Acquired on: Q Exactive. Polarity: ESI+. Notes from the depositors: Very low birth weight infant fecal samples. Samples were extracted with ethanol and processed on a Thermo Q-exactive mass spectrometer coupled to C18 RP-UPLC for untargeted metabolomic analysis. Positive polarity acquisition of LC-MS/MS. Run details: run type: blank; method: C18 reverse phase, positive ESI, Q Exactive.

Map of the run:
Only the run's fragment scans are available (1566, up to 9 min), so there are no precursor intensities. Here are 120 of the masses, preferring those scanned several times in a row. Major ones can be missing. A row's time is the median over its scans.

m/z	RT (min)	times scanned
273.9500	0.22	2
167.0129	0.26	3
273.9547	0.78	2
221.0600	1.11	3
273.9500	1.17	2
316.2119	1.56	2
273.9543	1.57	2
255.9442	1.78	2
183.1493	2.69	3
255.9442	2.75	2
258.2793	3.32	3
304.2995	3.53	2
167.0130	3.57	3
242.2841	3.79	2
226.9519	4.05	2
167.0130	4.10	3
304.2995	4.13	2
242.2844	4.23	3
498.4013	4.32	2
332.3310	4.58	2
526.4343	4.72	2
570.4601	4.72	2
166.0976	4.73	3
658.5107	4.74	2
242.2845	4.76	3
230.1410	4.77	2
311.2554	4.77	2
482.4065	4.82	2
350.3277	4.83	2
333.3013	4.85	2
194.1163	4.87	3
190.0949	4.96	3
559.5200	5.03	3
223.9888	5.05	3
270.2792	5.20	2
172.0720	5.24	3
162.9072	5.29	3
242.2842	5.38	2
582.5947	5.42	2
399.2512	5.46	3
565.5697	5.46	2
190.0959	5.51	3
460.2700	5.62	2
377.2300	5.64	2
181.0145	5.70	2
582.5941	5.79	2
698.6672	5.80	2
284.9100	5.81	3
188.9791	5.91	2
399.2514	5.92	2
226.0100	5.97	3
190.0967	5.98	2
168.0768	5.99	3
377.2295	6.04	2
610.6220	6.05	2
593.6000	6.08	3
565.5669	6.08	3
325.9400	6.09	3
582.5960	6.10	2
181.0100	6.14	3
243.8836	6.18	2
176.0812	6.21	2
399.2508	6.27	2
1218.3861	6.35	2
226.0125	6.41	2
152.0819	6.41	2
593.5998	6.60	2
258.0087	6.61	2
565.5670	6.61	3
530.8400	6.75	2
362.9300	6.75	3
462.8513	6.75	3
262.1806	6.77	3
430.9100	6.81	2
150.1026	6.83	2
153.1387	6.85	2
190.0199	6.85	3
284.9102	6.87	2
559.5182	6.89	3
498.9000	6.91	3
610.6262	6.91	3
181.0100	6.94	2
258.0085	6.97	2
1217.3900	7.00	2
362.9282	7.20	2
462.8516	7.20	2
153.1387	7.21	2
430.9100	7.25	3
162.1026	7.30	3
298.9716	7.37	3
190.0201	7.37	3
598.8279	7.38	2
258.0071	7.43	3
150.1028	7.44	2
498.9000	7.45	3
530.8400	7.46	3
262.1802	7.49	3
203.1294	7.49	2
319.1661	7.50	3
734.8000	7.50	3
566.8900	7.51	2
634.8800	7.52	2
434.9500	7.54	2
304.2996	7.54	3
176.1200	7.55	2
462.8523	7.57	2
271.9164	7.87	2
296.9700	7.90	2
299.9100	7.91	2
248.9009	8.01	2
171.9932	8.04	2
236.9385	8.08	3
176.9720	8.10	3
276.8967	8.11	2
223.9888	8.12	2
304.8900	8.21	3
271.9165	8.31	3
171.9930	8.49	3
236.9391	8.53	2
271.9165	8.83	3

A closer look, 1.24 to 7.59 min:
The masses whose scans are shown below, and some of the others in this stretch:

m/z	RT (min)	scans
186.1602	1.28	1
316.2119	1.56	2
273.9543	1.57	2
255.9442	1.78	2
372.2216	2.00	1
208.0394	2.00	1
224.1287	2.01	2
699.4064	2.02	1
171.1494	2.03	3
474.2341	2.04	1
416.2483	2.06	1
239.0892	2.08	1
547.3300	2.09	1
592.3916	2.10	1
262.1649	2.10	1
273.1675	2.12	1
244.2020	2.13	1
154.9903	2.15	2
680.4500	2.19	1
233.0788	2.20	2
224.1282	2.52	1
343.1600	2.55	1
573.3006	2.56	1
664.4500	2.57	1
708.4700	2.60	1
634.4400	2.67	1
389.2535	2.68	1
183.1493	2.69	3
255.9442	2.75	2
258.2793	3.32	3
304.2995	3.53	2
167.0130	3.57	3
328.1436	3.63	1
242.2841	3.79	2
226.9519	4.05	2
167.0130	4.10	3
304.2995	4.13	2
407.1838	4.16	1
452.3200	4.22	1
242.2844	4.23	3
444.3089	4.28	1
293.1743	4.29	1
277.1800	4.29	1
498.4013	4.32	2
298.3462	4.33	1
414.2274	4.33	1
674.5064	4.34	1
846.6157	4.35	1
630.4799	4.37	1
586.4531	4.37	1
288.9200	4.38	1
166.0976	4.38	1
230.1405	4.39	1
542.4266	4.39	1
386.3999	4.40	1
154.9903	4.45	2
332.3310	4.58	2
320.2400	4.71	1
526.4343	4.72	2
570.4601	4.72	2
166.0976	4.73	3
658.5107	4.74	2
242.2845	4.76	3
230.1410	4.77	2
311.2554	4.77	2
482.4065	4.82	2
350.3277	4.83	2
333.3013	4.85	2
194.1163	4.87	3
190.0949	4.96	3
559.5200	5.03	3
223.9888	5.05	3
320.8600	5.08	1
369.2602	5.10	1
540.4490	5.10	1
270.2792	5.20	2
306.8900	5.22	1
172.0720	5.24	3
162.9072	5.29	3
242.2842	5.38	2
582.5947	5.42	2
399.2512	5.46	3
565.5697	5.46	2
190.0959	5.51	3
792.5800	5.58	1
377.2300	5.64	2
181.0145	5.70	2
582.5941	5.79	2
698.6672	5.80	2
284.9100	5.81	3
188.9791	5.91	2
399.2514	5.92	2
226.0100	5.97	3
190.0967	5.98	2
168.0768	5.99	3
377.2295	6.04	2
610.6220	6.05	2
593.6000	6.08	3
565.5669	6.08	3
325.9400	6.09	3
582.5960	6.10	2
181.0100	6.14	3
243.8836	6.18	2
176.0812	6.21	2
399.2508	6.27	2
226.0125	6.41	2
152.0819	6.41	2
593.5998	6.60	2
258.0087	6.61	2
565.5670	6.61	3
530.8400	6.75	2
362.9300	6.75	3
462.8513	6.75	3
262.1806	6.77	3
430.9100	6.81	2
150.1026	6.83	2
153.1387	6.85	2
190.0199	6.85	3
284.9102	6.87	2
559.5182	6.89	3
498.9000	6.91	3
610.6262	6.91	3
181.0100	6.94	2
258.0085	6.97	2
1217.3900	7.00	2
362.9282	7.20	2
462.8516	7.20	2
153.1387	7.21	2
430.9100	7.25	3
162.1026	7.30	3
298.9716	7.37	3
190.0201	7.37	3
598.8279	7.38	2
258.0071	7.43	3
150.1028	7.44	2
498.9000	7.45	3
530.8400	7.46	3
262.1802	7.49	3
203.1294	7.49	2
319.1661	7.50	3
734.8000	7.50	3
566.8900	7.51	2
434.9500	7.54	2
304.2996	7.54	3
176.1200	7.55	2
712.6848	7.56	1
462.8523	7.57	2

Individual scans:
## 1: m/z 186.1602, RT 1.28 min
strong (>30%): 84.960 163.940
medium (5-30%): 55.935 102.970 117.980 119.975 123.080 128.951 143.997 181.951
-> No confident formula. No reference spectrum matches.

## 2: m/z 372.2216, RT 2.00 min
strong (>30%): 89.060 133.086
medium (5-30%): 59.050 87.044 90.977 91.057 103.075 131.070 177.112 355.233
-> Ion C15H34NO9+, likely [M+NH4]+ of C15H30O9; structure open. (p = 0.82). Likely class: Carboxylic acids and derivatives. This scan alone may not settle the call.
Peak formulas, by exact mass: m/z 59.050 C3H7O+; m/z 87.044 C4H7O2+; m/z 89.060 C4H9O2+; m/z 103.075 C5H11O2+; m/z 131.070 C6H11O3+; m/z 133.086 C6H13O3+; m/z 177.112 C8H17O4+
Ranked candidates for C15H30O9 [M+NH4]+: O=COCCOCCOCCOCCOCCOCCOCCO (in silico) 0.18; O=C(O)CCOCCOCCOCCOCCOCCOCCO 0.04; something else 0.78

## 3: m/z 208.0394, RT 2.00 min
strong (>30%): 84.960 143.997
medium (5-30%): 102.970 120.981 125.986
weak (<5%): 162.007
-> Probably not a sample metabolite as such: calcium adduct ion, CaC7H10N3O2+. (p = 0.80)

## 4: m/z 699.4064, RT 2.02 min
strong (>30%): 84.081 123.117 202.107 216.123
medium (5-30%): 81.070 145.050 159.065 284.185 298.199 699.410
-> Low-mass fragments fit 145.050 C6H9O4+, 123.117 C9H15+, 84.081 C5H10N+, 81.070 C6H9+. Possible markers: 84.081 (lysine or pipecolate immonium). No confident formula. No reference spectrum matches.

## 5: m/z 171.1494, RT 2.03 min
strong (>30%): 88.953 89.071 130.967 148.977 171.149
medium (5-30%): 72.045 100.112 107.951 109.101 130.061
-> Ion C9H19N2O+, likely [M+H]+ of C9H18N2O; structure open. Some main peaks are unassigned, so the spectrum may be mixed.

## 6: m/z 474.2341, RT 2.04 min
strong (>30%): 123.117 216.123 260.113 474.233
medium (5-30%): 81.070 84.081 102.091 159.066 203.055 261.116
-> Tentative composition C22H36NO10+. (p = 0.70).
Peak formulas, by exact mass: m/z 81.070 C6H9+; m/z 84.081 C5H10N+; m/z 102.091 C5H12NO+; m/z 123.117 C9H15+; m/z 159.066 C7H11O4+; m/z 203.055 C8H11O6+; m/z 216.123 C10H18NO4+; m/z 260.113 C11H18NO6+; m/z 474.233 precursor

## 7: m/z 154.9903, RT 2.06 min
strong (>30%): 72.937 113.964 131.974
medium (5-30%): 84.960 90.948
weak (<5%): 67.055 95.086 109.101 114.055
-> Likely inorganic or metal-containing ion. (p = 0.80)

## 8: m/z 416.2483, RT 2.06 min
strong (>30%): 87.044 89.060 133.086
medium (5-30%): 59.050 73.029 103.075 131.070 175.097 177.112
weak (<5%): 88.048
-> Ion C17H38NO10+, likely [M+NH4]+ of C17H34O10; structure open. (p = 0.74).
Peak formulas, by exact mass: m/z 59.050 C3H7O+; m/z 73.029 C3H5O2+; m/z 87.044 C4H7O2+; m/z 89.060 C4H9O2+; m/z 103.075 C5H11O2+; m/z 131.070 C6H11O3+; m/z 133.086 C6H13O3+; m/z 175.097 C8H15O4+; m/z 177.112 C8H17O4+
Ranked candidates for C17H34O10 [M+NH4]+: COC(=O)COCCOCCOCCOCCOCCOCCOCCO 0.23; O=C(O)CCOCCOCCOCCOCCOCCOCCOCCO 0.20; something else 0.57

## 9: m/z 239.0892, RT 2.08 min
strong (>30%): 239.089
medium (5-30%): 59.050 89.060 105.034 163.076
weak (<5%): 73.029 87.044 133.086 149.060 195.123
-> [M+Na]+ of C10H16O5; best candidate, uncertain: Lactone G (AA-DEG), O=C1CCCCC(=O)OCCOCCO1. This ion alone may not settle the call. (p = 0.58).
Peak formulas, by exact mass: m/z 59.050 C3H7O+; m/z 73.029 C3H5O2+; m/z 87.044 C4H7O2+; m/z 89.060 C4H9O2+; m/z 105.034 C7H5O+; m/z 133.086 C6H13O3+; m/z 149.060 C9H9O2+; m/z 163.076 C10H11O2+; m/z 239.089 precursor

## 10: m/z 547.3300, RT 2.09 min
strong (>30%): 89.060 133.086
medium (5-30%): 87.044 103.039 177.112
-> [M+H]+ of C24H50O13, probably dodecaethylene glycol, OCCOCCOCCOCCOCCOCCOCCOCCOCCOCCOCCOCCO. (p = 0.84). Likely class: Organooxygen compounds.
Peak formulas, by exact mass: m/z 87.044 C4H7O2+; m/z 89.060 C4H9O2+ from *CCOCCO; m/z 103.039 C4H7O3+; m/z 133.086 C6H13O3+ from *CCOCCOCCO; m/z 177.112 C8H17O4+ from *CCOCCOCCOCCO
Ranked candidates for C24H50O13 [M+H]+: dodecaethylene glycol, OCCOCCOCCOCCOCCOCCOCCOCCOCCOCCOCCOCCO 0.84; something else 0.16

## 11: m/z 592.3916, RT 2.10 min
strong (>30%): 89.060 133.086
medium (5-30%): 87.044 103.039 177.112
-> Ion C26H58NO13+, likely [M+NH4]+ of C26H54O13; structure open. (p = 0.75). Likely class: Organooxygen compounds.
Peak formulas, by exact mass: m/z 87.044 C4H7O2+; m/z 89.060 C4H9O2+; m/z 103.039 C4H7O3+; m/z 133.086 C6H13O3+; m/z 177.112 C8H17O4+
Ranked candidates for C26H54O13 [M+NH4]+: CCOCCOCCOCCOCCOCCOCCOCCOCCOCCOCCOCCOCCO 0.43; OCCOCCOCCOCCOCCOCCCCOCCOCCOCCOCCOCCOCCO 0.05; something else 0.52

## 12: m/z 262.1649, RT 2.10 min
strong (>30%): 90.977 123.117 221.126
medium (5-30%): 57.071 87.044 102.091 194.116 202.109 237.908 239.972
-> Tentative composition C12H24NO5+. This scan alone may not settle the call.

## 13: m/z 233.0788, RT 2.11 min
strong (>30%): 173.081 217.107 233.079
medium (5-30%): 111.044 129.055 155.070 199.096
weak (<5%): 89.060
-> The ion is C11H14NaO4+. This ion alone may not settle the call.

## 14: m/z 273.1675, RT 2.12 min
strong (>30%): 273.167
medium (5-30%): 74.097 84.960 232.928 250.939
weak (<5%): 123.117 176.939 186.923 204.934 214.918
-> Likely inorganic or metal-containing ion. (p = 0.80)

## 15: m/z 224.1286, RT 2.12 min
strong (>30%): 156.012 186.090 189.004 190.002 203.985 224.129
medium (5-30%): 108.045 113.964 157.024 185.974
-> The ion is C12H18NO3+. This scan alone may not settle the call. Some main peaks are unassigned, so the spectrum may be mixed.

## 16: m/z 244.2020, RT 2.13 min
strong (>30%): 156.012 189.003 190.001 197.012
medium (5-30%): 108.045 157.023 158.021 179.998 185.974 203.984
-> No confident formula. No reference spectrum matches.

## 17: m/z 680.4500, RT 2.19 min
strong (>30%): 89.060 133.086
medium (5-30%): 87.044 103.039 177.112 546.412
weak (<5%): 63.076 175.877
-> Formula candidates: C34H67NO10P+ 0.65; C36H62N3O9+ 0.13. Top candidate: [M+H]+ of C34H66NO10P. If C34H67NO10P+: fragments: 103.039 C4H7O3+, 87.044 C4H7O2+. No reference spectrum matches.

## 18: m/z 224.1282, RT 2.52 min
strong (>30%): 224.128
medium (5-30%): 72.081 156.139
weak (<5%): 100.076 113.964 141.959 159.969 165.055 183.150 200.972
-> Tentative composition C12H18NO3+. (p = 0.86).
Peak formulas, by exact mass: m/z 72.081 C4H10N+; m/z 100.076 C5H10NO+; m/z 165.055 C9H9O3+; m/z 224.128 precursor

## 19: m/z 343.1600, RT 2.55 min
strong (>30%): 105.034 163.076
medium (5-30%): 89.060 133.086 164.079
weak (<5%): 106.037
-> Formula candidates: C13H27O10+ 0.72. Top candidate: [M+H]+ of C13H26O10. If C13H27O10+: assigned ions: 163.076 C10H11O2+, 133.086 C6H13O3+, 105.034 C7H5O+, 89.060 C4H9O2+. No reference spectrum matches.

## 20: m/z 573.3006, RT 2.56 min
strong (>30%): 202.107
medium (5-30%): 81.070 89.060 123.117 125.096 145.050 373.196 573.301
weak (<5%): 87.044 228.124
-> Low-mass fragments fit 145.050 C6H9O4+, 125.096 C8H13O+, 123.117 C9H15+, 89.060 C4H9O2+, 81.070 C6H9+. No confident formula. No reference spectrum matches.

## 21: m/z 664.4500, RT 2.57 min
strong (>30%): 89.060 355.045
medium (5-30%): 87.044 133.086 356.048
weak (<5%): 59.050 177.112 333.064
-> Low-mass fragments fit 133.086 C6H13O3+, 89.060 C4H9O2+, 87.044 C4H7O2+. Possible markers: 133.086 (polyethylene glycol unit), 89.060 (polyethylene glycol unit). No confident formula. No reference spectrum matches.

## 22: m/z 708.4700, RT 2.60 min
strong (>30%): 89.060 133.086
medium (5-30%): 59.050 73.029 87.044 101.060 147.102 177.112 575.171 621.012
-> Ion C32H70NO15+, likely [M+NH4]+ of C32H66O15; structure open. (p = 0.84). Likely class: Organooxygen compounds.
Peak formulas, by exact mass: m/z 59.050 C3H7O+; m/z 73.029 C3H5O2+; m/z 87.044 C4H7O2+; m/z 89.060 C4H9O2+; m/z 101.060 C5H9O2+; m/z 133.086 C6H13O3+; m/z 147.102 C7H15O3+; m/z 177.112 C8H17O4+

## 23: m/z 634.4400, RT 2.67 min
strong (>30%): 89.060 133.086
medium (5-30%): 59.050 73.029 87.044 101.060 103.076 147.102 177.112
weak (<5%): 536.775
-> Ion C29H64NO13+, likely [M+NH4]+ of C29H60O13; structure open. (p = 0.87). Likely class: Organooxygen compounds.
Peak formulas, by exact mass: m/z 59.050 C3H7O+; m/z 73.029 C3H5O2+; m/z 87.044 C4H7O2+; m/z 89.060 C4H9O2+; m/z 101.060 C5H9O2+; m/z 103.076 C5H11O2+; m/z 133.086 C6H13O3+; m/z 147.102 C7H15O3+; m/z 177.112 C8H17O4+
Ranked candidates for C29H60O13 [M+NH4]+: CCCCOCCOCCOCCOCCOCCOCCOCCOCCOCCOCCOCCOCCOC 0.14; something else 0.86

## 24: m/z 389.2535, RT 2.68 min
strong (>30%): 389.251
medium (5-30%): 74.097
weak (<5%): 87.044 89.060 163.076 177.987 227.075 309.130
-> Low-mass fragments fit 89.060 C4H9O2+, 87.044 C4H7O2+, 74.097 C4H12N+. Possible markers: 89.060 (polyethylene glycol unit). No confident formula. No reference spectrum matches.

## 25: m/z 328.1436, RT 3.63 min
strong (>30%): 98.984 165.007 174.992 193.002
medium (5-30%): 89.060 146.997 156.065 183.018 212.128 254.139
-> Low-mass fragments fit 89.060 C4H9O2+. Possible markers: 89.060 (polyethylene glycol unit). No confident formula. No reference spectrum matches.

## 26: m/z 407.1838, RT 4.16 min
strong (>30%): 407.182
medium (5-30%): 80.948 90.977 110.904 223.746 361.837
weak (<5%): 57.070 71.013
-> Low-mass fragments fit 71.013 C3H3O2+, 57.070 C4H9+. No confident formula. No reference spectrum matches.

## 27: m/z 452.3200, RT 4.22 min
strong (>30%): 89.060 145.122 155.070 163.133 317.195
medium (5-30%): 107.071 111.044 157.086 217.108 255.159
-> [M+NH4]+ of C22H42O8; probably Bis[2-(2-butoxyethoxy)ethyl] hexandioate, CCCCOCCOCCOC(=O)CCCCC(=O)OCCOCCOCCCC or a near isomer. (p = 0.86).
Peak formulas, by exact mass: m/z 89.060 C4H9O2+; m/z 107.071 C4H11O3+; m/z 111.044 C6H7O2+; m/z 145.122 C8H17O2+; m/z 155.070 C8H11O3+; m/z 157.086 C8H13O3+; m/z 163.133 C8H19O3+; m/z 217.108 C10H17O5+
Ranked candidates for C22H42O8 [M+NH4]+: Bis[2-(2-butoxyethoxy)ethyl] hexandioate, CCCCOCCOCCOC(=O)CCCCC(=O)OCCOCCOCCCC 0.33; bis[2-(2-butoxyethoxy)ethyl] 2-propylpropanedioate, CCCCOCCOCCOC(=O)C(CCC)C(=O)OCCOCCOCCCC 0.04; bis[2-[2-(2-methylpropoxy)ethoxy]ethyl] hexanedioate, CC(C)COCCOCCOC(=O)CCCCC(=O)OCCOCCOCC(C)C 0.04; bis[2-(2-butoxyethoxy)ethyl] 3-methylpentanedioate, CCCCOCCOCCOC(=O)CC(C)CC(=O)OCCOCCOCCCC 0.03; something else 0.56

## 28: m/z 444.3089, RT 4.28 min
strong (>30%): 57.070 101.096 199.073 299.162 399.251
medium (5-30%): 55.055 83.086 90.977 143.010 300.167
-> Ion C20H47NO7P+, likely [M+NH4]+ of C20H43O7P; structure open. (p = 0.88).
Peak formulas, by exact mass: m/z 55.055 C4H7+; m/z 57.070 C4H9+; m/z 83.086 C6H11+; m/z 101.096 C6H13O+; m/z 143.010 C2H8O5P+; m/z 199.073 C6H16O5P+; m/z 299.162 C12H28O6P+; m/z 399.251 C18H40O7P+

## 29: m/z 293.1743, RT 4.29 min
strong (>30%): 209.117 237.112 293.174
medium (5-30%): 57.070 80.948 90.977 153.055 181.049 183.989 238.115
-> Tentative composition C17H25O4+. (p = 0.62).
Peak formulas, by exact mass: m/z 57.070 C4H9+; m/z 153.055 C8H9O3+; m/z 181.049 C9H9O4+; m/z 209.117 C12H17O3+; m/z 237.112 C13H17O4+; m/z 293.174 precursor

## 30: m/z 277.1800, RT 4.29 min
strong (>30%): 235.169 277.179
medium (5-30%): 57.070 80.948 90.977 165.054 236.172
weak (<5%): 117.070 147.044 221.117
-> Ion C17H25O3+, likely [M+H]+ of C17H24O3; structure open. (p = 0.77).
Peak formulas, by exact mass: m/z 57.070 C4H9+; m/z 117.070 C9H9+; m/z 147.044 C9H7O2+; m/z 165.054 C9H9O3+; m/z 221.117 C13H17O3+; m/z 235.169 C15H23O2+; m/z 277.179 precursor
Ranked candidates for C17H24O3 [M+H]+: (2,6-ditert-butyl-4-formylphenyl) acetate, CC(=O)Oc1c(C(C)(C)C)cc(C=O)cc1C(C)(C)C 0.38; (2,4-ditert-butyl-6-formylphenyl) acetate, CC(=O)Oc1c(C=O)cc(C(C)(C)C)cc1C(C)(C)C 0.05; (3,6-ditert-butyl-2-formylphenyl) acetate, CC(=O)Oc1c(C(C)(C)C)ccc(C(C)(C)C)c1C=O 0.03; CC(=O)OC=C1C=C(C(C)(C)C)C(=O)C(C(C)(C)C)=C1 0.03; something else 0.51

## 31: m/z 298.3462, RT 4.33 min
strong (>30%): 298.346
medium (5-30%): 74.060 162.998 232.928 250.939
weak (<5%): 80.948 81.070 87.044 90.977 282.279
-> Low-mass fragments fit 87.044 C4H7O2+, 81.070 C6H9+, 74.060 C3H8NO+. No confident formula. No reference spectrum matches.

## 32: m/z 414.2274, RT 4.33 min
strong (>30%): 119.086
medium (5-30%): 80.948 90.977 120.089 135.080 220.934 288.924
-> Tentative composition C24H32NO5+. (p = 0.51).
Peak formulas, by exact mass: m/z 119.086 C9H11+; m/z 135.080 C9H11O+

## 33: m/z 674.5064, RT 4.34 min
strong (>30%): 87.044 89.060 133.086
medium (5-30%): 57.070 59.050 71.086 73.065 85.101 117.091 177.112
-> [M+NH4]+ of C33H68O12; a weak lead is CCCCCCCCCCCOCCOCCOCCOCCOCCOCCOCCOCCOCCOCCOCCO or something close to it. (p = 0.66). Likely class: Organooxygen compounds.
Peak formulas, by exact mass: m/z 57.070 C4H9+; m/z 59.050 C3H7O+; m/z 71.086 C5H11+; m/z 73.065 C4H9O+; m/z 85.101 C6H13+; m/z 87.044 C4H7O2+; m/z 89.060 C4H9O2+; m/z 117.091 C6H13O2+; m/z 133.086 C6H13O3+; m/z 177.112 C8H17O4+

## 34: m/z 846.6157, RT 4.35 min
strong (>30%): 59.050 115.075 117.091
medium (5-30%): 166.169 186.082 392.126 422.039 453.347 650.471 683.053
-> Tentative composition C42H88NO15+. (p = 0.61). Likely class: Organooxygen compounds.
Peak formulas, by exact mass: m/z 59.050 C3H7O+; m/z 115.075 C6H11O2+; m/z 117.091 C6H13O2+
Ranked candidates for C42H84O15 [M+NH4]+: CC(O)COC(C)COC(C)COC(C)COC(C)COC(C)COC(C)COC(C)COC(C)COC(C)COC(C)COC(C)COC(C)COCC1CO1 (in silico) 0.07; CC(CO)OCC(C)OCC(C)OCC(C)OCC(C)OCC(C)OCC(C)OCC(C)OCC(C)OCC(C)OCC(C)OCC(C)OCC(C)OCC1CO1 (in silico) 0.03; something else 0.90

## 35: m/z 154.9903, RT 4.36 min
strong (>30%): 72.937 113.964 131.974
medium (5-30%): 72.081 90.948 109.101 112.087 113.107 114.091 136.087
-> Likely inorganic or metal-containing ion. (p = 0.80)

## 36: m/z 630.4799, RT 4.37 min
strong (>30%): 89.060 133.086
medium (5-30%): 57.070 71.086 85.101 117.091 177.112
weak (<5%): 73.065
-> [M+NH4]+ of C31H64O11; a weak lead is CCCCCCCCCCCOCCOCCOCCOCCOCCOCCOCCOCCOCCOCCO or something close to it. (p = 0.60).
Peak formulas, by exact mass: m/z 57.070 C4H9+; m/z 71.086 C5H11+; m/z 73.065 C4H9O+; m/z 85.101 C6H13+; m/z 89.060 C4H9O2+; m/z 117.091 C6H13O2+; m/z 133.086 C6H13O3+; m/z 177.112 C8H17O4+

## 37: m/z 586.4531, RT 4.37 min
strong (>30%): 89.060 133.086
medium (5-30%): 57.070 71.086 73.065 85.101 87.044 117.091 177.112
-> [M+NH4]+ of C29H60O10; a weak lead is CCCCCCCCCCCOCCOCCOCCOCCOCCOCCOCCOCCOCCO or something close to it. (p = 0.61). Likely class: Organooxygen compounds.
Peak formulas, by exact mass: m/z 57.070 C4H9+; m/z 71.086 C5H11+; m/z 73.065 C4H9O+; m/z 85.101 C6H13+; m/z 87.044 C4H7O2+; m/z 89.060 C4H9O2+; m/z 117.091 C6H13O2+; m/z 133.086 C6H13O3+; m/z 177.112 C8H17O4+

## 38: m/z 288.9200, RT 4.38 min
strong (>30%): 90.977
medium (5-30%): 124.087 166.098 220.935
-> Likely inorganic or metal-containing ion. (p = 0.80)

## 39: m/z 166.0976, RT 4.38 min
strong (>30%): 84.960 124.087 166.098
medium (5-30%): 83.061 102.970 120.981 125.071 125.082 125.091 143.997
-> Tentative composition C8H12N3O+.

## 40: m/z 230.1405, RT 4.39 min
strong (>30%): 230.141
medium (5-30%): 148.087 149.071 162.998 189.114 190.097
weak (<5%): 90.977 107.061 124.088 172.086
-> Tentative composition C12H16N5+.

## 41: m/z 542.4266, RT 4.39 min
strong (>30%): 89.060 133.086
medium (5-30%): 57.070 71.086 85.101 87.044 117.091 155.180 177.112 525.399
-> [M+NH4]+ of C27H56O9; a weak lead is CCCCCCCCCCCOCCOCCOCCOCCOCCOCCOCCOCCO or something close to it. (p = 0.61). Likely class: Organooxygen compounds.
Peak formulas, by exact mass: m/z 57.070 C4H9+; m/z 71.086 C5H11+; m/z 85.101 C6H13+; m/z 87.044 C4H7O2+; m/z 89.060 C4H9O2+; m/z 117.091 C6H13O2+; m/z 133.086 C6H13O3+; m/z 155.180 C11H23+; m/z 177.112 C8H17O4+; m/z 525.399 C27H57O9+

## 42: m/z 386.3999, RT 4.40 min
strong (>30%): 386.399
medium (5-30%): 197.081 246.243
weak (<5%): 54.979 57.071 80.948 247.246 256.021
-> Tentative composition C24H52NO2+. This scan alone may not settle the call. (p = 0.86).
Peak formulas, by exact mass: m/z 57.071 C4H9+; m/z 246.243 C14H32NO2+; m/z 386.399 precursor
Ranked candidates: lignoceric acid, CCCCCCCCCCCCCCCCCCCCCCCC(=O)O as [M+NH4]+ 0.28; didecyl-(2,3-dihydroxypropyl)-methylazanium, CCCCCCCCCC[N+](C)(CCCCCCCCCC)CC(O)CO as [M]+ 0.04; something else 0.68

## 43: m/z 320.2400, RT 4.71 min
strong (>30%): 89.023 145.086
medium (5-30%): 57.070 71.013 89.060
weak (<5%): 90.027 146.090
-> Low-mass fragments fit 89.060 C4H9O2+, 89.023 C3H5O3+, 71.013 C3H3O2+, 57.070 C4H9+. No confident formula. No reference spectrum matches.

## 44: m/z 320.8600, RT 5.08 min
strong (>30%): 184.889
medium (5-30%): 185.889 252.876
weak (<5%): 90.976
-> Likely inorganic or metal-containing ion. (p = 0.80)

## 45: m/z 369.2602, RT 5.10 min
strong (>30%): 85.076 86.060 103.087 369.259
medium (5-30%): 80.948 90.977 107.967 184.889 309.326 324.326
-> Tentative composition C19H38NaO5+. This ion alone may not settle the call. Some main peaks are unassigned, so the spectrum may be mixed.

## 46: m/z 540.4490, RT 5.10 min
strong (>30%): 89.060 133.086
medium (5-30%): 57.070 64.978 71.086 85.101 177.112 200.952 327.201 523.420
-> [M+NH4]+ of C28H58O8; a weak lead is CCCCCCCCCCCCCCOCCOCCOCCOCCOCCOCCOCCO or something close to it. (p = 0.62). Likely class: Organooxygen compounds.
Peak formulas, by exact mass: m/z 57.070 C4H9+; m/z 71.086 C5H11+; m/z 85.101 C6H13+; m/z 327.201 C14H31O8+; m/z 523.420 C28H59O8+

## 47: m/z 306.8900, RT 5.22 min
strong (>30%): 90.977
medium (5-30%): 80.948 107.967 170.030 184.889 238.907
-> Likely inorganic or metal-containing ion. (p = 0.80)

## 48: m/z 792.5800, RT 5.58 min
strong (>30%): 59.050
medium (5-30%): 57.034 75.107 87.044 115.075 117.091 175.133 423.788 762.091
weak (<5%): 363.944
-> Tentative composition C40H83NNaO12+. This ion alone may not settle the call. (p = 0.85).
Peak formulas, by exact mass: m/z 57.034 C3H5O+; m/z 59.050 C3H7O+; m/z 87.044 C4H7O2+; m/z 115.075 C6H11O2+; m/z 117.091 C6H13O2+; m/z 175.133 C9H19O3+

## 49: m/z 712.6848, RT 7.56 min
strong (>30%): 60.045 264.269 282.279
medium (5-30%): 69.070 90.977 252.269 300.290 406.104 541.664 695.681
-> Ion C44H90NO5+, likely [M+H]+ of C44H89NO5; structure open. This scan alone may not settle the call. (p = 0.79).
Peak formulas, by exact mass: m/z 60.045 C2H6NO+; m/z 69.070 C5H9+; m/z 252.269 C17H34N+; m/z 264.269 C18H34N+; m/z 282.279 C18H36NO+; m/z 300.290 C18H38NO2+

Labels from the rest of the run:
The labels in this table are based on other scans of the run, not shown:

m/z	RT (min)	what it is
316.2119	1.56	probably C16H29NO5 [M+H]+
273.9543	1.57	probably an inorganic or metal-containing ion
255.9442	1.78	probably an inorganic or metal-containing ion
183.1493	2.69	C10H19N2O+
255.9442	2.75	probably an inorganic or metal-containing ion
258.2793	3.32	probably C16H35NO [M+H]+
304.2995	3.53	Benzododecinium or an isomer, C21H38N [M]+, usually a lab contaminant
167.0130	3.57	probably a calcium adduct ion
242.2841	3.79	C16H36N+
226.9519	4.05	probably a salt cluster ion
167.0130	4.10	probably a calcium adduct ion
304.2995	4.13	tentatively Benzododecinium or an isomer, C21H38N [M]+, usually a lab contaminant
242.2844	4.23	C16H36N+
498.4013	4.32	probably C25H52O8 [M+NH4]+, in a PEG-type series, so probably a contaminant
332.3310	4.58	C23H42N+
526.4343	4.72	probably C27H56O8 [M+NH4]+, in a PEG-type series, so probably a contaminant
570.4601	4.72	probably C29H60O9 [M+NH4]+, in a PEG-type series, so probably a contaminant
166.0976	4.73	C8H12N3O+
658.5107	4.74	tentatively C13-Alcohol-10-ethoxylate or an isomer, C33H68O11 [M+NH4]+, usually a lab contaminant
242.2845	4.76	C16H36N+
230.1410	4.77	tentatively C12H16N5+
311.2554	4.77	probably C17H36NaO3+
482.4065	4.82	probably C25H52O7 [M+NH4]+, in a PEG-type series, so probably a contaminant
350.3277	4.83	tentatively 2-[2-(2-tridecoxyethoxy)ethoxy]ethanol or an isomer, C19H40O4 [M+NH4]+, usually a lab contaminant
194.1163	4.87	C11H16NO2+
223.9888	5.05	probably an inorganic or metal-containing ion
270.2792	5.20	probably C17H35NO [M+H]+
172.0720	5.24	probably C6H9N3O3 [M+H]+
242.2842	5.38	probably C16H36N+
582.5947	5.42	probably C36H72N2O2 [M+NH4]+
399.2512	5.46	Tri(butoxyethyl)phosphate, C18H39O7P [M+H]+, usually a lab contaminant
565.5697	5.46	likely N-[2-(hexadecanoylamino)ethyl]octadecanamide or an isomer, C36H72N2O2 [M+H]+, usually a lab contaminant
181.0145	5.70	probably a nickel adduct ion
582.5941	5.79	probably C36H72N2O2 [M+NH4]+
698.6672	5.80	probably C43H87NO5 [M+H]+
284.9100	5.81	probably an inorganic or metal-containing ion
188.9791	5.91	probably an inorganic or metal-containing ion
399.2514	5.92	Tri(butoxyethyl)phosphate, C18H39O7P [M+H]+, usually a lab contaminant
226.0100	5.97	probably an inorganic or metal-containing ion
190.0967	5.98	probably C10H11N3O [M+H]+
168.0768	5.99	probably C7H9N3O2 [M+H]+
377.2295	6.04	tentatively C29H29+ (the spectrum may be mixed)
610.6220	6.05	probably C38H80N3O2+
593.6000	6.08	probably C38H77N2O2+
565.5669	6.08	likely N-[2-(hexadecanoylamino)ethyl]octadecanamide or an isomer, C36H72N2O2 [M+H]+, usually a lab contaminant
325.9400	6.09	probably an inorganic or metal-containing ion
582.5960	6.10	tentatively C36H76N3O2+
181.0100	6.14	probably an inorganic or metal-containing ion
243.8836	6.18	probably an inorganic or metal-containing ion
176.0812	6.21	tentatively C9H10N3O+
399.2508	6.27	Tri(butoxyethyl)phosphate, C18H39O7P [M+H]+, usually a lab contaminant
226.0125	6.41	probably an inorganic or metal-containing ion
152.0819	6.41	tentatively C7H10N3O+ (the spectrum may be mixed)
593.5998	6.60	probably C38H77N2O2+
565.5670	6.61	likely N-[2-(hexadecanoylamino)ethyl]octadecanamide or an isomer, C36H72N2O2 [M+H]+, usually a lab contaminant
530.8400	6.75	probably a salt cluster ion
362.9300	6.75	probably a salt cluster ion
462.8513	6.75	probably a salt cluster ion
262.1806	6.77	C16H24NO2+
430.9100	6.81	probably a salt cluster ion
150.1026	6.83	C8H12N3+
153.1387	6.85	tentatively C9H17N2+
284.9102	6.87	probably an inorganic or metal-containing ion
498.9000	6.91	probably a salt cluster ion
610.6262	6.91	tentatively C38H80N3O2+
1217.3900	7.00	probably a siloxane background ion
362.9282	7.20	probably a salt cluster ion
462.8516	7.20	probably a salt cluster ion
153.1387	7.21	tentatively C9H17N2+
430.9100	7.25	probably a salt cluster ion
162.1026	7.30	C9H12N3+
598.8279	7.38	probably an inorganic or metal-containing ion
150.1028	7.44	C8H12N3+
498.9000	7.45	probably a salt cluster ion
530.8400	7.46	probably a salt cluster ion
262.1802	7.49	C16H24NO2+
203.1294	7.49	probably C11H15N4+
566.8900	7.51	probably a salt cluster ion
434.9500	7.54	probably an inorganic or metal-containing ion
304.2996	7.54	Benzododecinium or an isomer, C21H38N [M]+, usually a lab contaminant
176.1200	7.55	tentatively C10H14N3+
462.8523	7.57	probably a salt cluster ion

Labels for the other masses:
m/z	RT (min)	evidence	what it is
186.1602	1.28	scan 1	unassigned
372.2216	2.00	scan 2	probably C15H30O9 [M+NH4]+
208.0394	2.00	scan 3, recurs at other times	probably a calcium adduct ion (perhaps background, or a peak's tail)
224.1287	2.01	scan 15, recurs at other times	probably C12H18NO3+ (the spectrum may be mixed) (perhaps background, or a peak's tail)
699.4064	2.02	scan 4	unassigned
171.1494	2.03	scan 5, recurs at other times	probably C9H18N2O [M+H]+ (the spectrum may be mixed) (perhaps background, or a peak's tail)
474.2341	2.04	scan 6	tentatively C22H36NO10+
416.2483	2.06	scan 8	probably C17H34O10 [M+NH4]+
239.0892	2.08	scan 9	tentatively Lactone G (AA-DEG), C10H16O5 [M+Na]+, usually a lab contaminant
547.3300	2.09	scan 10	likely dodecaethylene glycol, C24H50O13 [M+H]+, usually a lab contaminant
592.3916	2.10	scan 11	probably C26H54O13 [M+NH4]+, in a PEG-type series, so probably a contaminant
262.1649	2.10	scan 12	tentatively C12H24NO5+
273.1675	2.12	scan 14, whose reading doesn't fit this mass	unassigned
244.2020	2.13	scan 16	unassigned
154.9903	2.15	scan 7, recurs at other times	probably an inorganic or metal-containing ion (perhaps background, or a peak's tail)
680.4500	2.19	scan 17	unassigned
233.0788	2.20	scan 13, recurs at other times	probably C11H14NaO4+ (perhaps background, or a peak's tail)
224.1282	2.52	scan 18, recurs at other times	tentatively C12H18NO3+ (perhaps background, or a peak's tail)
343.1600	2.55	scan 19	unassigned
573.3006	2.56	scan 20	unassigned
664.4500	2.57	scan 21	unassigned
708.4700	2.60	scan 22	probably C32H66O15 [M+NH4]+
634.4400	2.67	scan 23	probably C29H60O13 [M+NH4]+
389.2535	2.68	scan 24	unassigned
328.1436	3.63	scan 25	unassigned
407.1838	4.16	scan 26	unassigned
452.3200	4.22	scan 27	likely Bis[2-(2-butoxyethoxy)ethyl] hexandioate or an isomer, C22H42O8 [M+NH4]+, usually a lab contaminant
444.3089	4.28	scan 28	probably C20H43O7P [M+NH4]+
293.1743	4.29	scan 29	tentatively C17H25O4+
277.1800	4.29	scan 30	probably C17H24O3 [M+H]+
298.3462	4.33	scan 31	unassigned
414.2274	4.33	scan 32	tentatively C24H32NO5+
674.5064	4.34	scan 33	tentatively CCCCCCCCCCCOCCOCCOCCOCCOCCOCCOCCOCCOCCOCCOCCO or an isomer, C33H68O12 [M+NH4]+, usually a lab contaminant
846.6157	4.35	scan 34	tentatively C42H88NO15+
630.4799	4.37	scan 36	tentatively CCCCCCCCCCCOCCOCCOCCOCCOCCOCCOCCOCCOCCOCCO or an isomer, C31H64O11 [M+NH4]+, usually a lab contaminant
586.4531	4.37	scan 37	tentatively CCCCCCCCCCCOCCOCCOCCOCCOCCOCCOCCOCCOCCO or an isomer, C29H60O10 [M+NH4]+, usually a lab contaminant
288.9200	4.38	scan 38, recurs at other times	probably an inorganic or metal-containing ion (perhaps background, or a peak's tail)
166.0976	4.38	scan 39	tentatively C8H12N3O+
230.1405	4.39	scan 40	tentatively C12H16N5+
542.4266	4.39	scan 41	tentatively CCCCCCCCCCCOCCOCCOCCOCCOCCOCCOCCOCCO or an isomer, C27H56O9 [M+NH4]+, usually a lab contaminant
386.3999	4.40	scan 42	tentatively C24H52NO2+
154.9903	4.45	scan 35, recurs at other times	probably an inorganic or metal-containing ion (perhaps background, or a peak's tail)
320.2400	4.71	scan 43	unassigned
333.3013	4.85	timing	probably [M+H]+ of the molecule that gives 350.3277 (tentatively 2-[2-(2-tridecoxyethoxy)ethoxy]ethanol or an isomer), usually a lab contaminant
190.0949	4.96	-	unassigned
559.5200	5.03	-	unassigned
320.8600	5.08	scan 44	probably an inorganic or metal-containing ion
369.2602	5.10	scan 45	tentatively C19H38NaO5+ (the spectrum may be mixed)
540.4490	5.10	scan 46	tentatively CCCCCCCCCCCCCCOCCOCCOCCOCCOCCOCCOCCO or an isomer, C28H58O8 [M+NH4]+, usually a lab contaminant
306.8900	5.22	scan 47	probably an inorganic or metal-containing ion
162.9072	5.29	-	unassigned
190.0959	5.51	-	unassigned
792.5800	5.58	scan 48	tentatively C40H83NNaO12+
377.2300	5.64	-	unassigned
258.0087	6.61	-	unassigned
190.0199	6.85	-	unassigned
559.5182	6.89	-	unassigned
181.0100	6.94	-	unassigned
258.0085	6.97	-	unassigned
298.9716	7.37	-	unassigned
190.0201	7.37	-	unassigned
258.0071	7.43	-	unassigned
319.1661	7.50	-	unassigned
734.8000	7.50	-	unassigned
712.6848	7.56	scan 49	probably C44H89NO5 [M+H]+

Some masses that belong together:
- At 4.83 min, 2 masses probably come from one molecule, tentatively 2-[2-(2-tridecoxyethoxy)ethoxy]ethanol or an isomer (C19H40O4), usually a lab contaminant: 350.3277 [M+NH4]+ and 333.3013 [M+H]+.